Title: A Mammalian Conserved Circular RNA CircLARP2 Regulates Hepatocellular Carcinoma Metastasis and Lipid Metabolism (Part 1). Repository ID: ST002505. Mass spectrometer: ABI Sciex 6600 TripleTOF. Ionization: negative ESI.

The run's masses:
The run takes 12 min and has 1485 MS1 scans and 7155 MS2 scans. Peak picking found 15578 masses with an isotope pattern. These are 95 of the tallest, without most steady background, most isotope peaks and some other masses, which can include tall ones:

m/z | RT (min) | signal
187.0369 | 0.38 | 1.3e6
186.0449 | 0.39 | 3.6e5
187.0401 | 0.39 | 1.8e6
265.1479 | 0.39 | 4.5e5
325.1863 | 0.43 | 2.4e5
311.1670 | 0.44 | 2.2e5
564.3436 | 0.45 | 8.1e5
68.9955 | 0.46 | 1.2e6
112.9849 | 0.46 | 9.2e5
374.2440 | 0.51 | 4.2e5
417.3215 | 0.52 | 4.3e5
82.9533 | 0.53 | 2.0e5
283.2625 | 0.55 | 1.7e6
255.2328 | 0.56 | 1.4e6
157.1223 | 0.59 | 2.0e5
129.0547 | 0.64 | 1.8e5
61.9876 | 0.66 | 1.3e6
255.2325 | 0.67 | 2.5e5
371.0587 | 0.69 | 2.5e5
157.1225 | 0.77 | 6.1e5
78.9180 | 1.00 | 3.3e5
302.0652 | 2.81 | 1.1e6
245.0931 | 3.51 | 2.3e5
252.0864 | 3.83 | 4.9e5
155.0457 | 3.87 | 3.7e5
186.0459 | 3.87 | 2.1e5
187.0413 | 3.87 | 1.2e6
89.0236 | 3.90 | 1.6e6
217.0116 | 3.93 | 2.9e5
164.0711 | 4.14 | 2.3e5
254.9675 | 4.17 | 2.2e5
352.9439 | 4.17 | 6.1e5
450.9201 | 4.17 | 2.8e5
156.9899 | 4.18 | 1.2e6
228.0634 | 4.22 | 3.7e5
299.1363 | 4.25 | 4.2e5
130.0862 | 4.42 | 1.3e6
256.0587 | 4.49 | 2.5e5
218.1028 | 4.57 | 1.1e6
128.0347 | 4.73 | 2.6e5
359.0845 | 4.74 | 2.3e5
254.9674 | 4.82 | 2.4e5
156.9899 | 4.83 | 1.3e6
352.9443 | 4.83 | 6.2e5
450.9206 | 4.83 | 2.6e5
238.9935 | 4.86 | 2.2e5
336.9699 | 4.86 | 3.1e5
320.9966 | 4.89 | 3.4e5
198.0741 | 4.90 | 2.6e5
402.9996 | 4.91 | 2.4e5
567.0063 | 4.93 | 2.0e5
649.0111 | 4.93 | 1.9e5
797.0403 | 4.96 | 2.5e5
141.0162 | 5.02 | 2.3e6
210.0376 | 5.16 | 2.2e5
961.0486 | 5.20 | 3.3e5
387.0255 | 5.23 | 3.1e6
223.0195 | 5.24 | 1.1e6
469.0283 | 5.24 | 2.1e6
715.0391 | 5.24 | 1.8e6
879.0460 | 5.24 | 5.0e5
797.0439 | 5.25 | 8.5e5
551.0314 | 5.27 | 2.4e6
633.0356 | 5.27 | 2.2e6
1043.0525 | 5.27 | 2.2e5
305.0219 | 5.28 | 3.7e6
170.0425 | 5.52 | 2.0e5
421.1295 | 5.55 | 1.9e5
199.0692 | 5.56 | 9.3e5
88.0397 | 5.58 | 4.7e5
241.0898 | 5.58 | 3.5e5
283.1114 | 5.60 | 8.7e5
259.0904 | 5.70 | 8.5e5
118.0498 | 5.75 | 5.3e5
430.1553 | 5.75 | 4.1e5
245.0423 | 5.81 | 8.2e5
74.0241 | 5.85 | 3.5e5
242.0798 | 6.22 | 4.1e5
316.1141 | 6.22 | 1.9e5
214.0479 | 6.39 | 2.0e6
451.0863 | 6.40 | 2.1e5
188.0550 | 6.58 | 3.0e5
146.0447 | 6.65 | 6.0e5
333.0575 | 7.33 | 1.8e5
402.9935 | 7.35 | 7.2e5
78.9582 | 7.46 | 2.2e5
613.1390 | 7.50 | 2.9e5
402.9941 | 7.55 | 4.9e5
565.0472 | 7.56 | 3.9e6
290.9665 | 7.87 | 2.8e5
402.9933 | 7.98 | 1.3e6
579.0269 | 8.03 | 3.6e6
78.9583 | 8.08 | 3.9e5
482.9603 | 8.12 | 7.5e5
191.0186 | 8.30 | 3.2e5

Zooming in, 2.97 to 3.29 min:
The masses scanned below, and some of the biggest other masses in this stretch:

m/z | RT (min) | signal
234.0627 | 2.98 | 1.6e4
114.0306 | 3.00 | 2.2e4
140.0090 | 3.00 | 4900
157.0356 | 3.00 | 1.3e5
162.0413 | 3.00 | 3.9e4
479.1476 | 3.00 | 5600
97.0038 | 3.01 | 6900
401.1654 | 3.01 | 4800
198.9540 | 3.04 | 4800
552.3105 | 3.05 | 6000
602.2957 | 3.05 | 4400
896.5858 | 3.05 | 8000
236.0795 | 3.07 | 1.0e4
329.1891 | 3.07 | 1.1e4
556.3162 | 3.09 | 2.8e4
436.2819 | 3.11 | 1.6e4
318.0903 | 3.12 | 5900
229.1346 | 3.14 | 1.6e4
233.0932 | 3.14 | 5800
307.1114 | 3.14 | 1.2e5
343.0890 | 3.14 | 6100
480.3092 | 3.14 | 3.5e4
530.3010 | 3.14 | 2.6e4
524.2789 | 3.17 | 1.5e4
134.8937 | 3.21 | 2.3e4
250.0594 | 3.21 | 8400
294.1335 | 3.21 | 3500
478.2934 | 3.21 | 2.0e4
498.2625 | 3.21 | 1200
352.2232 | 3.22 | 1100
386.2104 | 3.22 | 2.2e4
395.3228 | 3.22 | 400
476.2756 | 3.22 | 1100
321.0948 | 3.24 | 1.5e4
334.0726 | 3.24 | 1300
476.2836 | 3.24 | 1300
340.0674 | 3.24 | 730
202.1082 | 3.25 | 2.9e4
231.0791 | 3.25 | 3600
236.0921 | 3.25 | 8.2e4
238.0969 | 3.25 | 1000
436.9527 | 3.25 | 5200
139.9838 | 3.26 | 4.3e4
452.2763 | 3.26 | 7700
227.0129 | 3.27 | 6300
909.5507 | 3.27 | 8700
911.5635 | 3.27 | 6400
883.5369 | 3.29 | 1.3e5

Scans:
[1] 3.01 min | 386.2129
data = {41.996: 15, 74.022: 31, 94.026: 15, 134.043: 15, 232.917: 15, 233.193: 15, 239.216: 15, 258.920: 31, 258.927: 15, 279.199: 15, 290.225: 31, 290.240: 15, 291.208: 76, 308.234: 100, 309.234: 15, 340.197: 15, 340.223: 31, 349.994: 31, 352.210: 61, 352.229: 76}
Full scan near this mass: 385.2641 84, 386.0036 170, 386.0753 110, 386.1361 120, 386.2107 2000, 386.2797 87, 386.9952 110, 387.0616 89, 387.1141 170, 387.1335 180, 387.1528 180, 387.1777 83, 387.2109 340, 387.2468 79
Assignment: Ion formula probably C18H32N3O4S-. This scan alone may not settle the call. Some main peaks are unassigned, so the spectrum may be mixed.

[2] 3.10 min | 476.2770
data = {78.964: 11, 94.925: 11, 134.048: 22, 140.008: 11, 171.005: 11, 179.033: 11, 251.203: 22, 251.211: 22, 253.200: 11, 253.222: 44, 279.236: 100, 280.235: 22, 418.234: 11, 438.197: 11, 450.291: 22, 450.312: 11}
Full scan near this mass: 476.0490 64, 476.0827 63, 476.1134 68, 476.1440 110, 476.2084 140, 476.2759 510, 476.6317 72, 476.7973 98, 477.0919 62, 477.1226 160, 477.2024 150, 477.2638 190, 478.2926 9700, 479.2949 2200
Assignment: Fragments: 251.203 C16H27O2-, 171.005 C3H8O6P-. Ion formula probably C23H43NO7P-. The spectrum may be mixed.

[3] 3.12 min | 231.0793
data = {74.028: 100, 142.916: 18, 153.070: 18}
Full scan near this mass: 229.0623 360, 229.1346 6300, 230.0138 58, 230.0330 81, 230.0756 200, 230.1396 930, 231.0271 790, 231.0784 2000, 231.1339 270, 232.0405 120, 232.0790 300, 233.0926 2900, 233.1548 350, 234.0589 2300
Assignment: Ion formula probably C9H15N2O3S-. This scan alone may not settle the call. Some main peaks are unassigned, so the spectrum may be mixed.

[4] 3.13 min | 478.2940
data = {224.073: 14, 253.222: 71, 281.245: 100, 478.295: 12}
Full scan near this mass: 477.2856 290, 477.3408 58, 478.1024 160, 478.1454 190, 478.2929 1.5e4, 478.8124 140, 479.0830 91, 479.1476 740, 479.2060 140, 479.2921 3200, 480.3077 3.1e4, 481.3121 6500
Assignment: The ion is C23H45NO7P-. This scan alone may not settle the call.

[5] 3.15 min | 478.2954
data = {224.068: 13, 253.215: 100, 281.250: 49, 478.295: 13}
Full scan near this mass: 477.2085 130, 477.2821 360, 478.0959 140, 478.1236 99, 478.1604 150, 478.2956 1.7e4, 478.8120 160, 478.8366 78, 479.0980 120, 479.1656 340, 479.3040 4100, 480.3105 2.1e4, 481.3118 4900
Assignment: Assigned ions: 281.250 C18H33O2-, 253.215 C16H29O2-, 224.068 C7H15NO5P-. [M-H]- of LPE 18:1, C23H46NO7P (rule-based lipid annotation).

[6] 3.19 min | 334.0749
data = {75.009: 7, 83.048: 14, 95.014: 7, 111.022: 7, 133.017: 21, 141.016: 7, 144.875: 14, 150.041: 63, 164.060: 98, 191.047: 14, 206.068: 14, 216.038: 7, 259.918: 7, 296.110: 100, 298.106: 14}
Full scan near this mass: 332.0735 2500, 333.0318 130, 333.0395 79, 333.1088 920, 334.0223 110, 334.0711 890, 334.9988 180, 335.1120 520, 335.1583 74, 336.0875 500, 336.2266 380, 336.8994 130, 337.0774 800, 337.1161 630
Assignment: By mass alone: 95.014 C5H3O2-, 75.009 C2H3O3-.

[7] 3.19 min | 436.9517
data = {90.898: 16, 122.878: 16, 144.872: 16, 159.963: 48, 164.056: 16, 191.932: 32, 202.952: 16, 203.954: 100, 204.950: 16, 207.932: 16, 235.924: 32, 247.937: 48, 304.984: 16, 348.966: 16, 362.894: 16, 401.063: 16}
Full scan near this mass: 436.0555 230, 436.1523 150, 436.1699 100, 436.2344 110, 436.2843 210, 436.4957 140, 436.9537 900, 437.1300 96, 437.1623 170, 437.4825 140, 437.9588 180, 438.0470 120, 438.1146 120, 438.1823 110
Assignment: Reads as inorganic or metal-containing ion. This scan alone may not settle the call. The spectrum may be mixed.

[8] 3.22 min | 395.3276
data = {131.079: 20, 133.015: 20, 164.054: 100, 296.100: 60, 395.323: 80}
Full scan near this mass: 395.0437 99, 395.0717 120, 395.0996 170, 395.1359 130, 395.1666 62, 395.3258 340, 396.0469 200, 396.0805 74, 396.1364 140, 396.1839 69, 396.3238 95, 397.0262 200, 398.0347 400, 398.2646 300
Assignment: Ion formula probably C23H43N2O3-. Some main peaks are unassigned, so the spectrum may be mixed. The spectrum may be mixed.

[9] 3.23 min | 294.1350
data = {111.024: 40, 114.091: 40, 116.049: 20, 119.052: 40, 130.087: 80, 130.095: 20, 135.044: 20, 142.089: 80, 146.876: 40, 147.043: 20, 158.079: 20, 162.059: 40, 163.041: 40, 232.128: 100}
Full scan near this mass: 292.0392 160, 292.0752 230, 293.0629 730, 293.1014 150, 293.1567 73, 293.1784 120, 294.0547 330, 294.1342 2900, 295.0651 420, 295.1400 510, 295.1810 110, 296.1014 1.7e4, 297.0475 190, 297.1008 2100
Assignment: Ion formula probably C15H20NO5-. This scan alone may not settle the call. Some main peaks are unassigned, so the spectrum may be mixed.

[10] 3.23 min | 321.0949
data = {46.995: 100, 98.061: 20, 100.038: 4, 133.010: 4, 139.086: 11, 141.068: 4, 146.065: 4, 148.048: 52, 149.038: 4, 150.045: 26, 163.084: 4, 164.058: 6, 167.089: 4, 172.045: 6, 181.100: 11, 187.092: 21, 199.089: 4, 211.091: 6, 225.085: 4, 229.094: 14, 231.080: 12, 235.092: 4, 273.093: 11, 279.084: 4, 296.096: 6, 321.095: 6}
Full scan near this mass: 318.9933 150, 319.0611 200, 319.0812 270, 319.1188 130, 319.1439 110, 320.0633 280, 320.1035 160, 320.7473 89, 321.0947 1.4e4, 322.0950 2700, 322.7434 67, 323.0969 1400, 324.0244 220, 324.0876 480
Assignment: Fragments: 231.080 C9H15N2O3S-, 98.061 C5H8NO-, 46.995 CH3S-. Likely CSCCC(NC(=O)C(CCSC)NC(C)=O)C(=O)O or a close isomer (C12H22N2O4S2, [M-H]-). Class: Carboxylic acids and derivatives.

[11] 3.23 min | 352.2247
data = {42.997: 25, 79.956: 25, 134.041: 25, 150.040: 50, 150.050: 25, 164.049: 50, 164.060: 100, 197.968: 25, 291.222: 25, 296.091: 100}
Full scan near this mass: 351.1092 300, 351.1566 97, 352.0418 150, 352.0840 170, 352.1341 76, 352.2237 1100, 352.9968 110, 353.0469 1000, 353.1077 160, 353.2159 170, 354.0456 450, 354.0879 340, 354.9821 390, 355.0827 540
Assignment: Formula candidates: C16H35NO5P- 0.13.

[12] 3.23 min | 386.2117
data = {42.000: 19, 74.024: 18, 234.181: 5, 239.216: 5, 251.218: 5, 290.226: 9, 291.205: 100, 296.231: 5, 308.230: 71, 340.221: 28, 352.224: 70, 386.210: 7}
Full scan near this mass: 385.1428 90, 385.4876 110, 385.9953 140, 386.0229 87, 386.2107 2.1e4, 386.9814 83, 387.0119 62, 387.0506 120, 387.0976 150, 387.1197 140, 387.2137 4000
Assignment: Fragments: 352.224 C18H30N3O4-, 291.205 C17H27N2O2-, 234.181 C10H24N3O3-, 74.024 C2H4NO2-. Ion C18H32N3O4S-, likely [M-H]- of C18H33N3O4S; structure open. Class: Carboxylic acids and derivatives.

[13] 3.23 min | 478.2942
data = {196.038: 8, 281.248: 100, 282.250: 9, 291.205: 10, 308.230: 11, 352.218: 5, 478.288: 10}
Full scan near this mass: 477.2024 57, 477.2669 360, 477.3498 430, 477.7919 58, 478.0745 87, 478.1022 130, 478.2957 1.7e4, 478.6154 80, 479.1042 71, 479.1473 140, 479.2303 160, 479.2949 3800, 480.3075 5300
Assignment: Fragments: 281.248 C18H33O2-, 196.038 C5H11NO5P-. [M-H]- of LPE 18:1, C23H46NO7P (rule-based lipid annotation).

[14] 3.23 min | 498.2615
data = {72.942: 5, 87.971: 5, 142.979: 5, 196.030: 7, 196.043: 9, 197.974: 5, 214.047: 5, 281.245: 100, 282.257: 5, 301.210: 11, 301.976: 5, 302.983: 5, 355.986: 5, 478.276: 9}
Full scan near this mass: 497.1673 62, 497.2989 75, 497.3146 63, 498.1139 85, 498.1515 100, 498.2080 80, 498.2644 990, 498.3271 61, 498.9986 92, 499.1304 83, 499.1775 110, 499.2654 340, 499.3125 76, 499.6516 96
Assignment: Ion formula probably C25H41NO7P-. This scan alone may not settle the call.

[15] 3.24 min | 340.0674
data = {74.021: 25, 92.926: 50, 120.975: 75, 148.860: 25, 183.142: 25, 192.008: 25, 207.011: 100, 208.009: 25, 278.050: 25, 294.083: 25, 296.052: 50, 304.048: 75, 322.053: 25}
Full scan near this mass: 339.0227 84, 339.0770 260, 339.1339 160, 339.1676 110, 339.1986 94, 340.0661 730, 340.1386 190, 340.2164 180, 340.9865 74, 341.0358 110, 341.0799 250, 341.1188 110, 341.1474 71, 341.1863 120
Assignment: Formula candidates: C15H18NO4S2- 0.71. If right, neutral C15H19NO4S2, [M-H]-. Neutral losses: 2 H2O to 304.048.

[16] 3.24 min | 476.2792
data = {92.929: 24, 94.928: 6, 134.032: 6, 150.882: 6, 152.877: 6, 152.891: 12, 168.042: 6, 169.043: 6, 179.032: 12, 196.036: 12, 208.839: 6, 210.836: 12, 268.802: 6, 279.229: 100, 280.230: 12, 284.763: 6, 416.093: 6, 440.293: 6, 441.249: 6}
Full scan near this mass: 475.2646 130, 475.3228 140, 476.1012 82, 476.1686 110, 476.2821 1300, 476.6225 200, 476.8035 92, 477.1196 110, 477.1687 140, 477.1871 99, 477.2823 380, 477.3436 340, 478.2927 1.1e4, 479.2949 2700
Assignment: Ion formula probably C23H43NO7P-.

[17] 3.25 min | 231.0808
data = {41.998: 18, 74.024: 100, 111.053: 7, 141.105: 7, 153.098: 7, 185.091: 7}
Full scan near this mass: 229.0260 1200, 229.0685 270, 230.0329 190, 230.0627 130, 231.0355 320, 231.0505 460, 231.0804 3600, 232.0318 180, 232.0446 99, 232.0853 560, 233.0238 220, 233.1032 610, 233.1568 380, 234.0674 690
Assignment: Elutes with scan 10, whose fragments include this mass, so it may be a piece formed before the scan. From this scan alone: Formula candidates: C9H15N2O3S- 0.09. By mass alone: 74.024 C2H4NO2-. Possible markers: 74.024 (glycinate).

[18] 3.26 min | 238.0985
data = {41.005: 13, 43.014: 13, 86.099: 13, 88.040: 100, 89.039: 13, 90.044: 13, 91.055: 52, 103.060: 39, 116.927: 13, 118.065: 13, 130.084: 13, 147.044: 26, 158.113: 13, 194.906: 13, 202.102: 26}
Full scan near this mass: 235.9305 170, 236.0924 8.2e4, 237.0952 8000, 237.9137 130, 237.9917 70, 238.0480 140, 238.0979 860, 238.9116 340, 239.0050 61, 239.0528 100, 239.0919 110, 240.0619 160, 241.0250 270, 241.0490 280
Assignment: By mass alone: 91.055 C7H7-, 89.039 C7H5-. The spectrum may be mixed.

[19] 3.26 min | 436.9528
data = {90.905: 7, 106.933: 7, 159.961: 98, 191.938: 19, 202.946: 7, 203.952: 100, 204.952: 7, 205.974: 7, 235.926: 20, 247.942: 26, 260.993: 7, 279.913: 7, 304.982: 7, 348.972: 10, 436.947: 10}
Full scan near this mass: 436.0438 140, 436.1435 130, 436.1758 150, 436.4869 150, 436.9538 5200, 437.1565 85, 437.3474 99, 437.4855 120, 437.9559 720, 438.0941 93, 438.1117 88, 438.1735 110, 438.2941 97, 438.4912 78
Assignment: Reads as inorganic or metal-containing ion.

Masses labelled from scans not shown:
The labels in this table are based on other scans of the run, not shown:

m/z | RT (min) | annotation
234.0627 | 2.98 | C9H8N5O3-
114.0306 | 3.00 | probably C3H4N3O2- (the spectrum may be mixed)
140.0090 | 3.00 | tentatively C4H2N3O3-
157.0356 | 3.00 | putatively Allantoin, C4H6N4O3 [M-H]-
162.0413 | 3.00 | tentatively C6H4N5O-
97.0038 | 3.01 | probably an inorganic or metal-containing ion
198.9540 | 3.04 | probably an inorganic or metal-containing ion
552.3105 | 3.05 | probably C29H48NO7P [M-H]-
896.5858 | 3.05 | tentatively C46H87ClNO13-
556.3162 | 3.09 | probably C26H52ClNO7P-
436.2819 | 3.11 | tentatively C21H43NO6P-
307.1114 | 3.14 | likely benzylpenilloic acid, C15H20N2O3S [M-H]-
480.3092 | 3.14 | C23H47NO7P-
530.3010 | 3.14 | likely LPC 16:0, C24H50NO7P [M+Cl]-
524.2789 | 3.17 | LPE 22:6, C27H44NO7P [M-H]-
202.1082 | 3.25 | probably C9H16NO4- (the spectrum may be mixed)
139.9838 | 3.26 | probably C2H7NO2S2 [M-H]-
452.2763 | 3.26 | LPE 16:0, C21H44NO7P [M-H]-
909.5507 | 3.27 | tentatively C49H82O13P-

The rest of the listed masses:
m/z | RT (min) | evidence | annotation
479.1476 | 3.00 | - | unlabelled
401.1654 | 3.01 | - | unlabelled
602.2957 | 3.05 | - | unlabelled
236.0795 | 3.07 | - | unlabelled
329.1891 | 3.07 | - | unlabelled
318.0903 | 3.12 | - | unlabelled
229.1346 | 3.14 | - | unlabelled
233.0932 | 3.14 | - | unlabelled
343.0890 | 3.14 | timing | probably [M+Cl]- of the molecule that gives 307.1114 (likely benzylpenilloic acid)
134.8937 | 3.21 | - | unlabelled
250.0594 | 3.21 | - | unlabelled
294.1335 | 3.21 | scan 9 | tentatively C15H20NO5- (the spectrum may be mixed)
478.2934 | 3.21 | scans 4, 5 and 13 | LPE 18:1, C23H46NO7P [M-H]-
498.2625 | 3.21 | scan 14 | tentatively C25H41NO7P-
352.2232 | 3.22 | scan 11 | unlabelled
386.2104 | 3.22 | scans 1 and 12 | probably C18H33N3O4S [M-H]-
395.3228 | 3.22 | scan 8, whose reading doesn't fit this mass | unlabelled
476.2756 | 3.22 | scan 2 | tentatively C23H43NO7P- (the spectrum may be mixed)
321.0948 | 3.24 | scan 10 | likely CSCCC(NC(=O)C(CCSC)NC(C)=O)C(=O)O or an isomer, C12H22N2O4S2 [M-H]-
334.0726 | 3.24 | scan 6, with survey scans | probably an isotope peak of 332.0733
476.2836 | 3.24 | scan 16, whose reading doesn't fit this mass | unlabelled
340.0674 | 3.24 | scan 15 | unlabelled
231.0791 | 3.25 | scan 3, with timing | C9H15N2O3S-, probably an in-source fragment of the molecule that gives 321.0948 (likely CSCCC(NC(=O)C(CCSC)NC(C)=O)C(=O)O or an isomer)
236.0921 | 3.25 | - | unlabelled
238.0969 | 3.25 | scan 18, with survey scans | probably an isotope peak of 236.0921
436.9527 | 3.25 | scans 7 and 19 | probably an inorganic or metal-containing ion
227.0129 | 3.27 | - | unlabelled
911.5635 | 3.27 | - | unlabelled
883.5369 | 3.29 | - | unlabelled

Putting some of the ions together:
- At 3.14 min, 2 masses probably come from one molecule, likely benzylpenilloic acid (C15H20N2O3S): 307.1114 [M-H]- and 343.0890 [M+Cl]-.
- At 3.24 min, 2 masses probably come from one molecule, likely CSCCC(NC(=O)C(CCSC)NC(C)=O)C(=O)O or an isomer (C12H22N2O4S2): 321.0948 [M-H]- and 231.0791 fragment.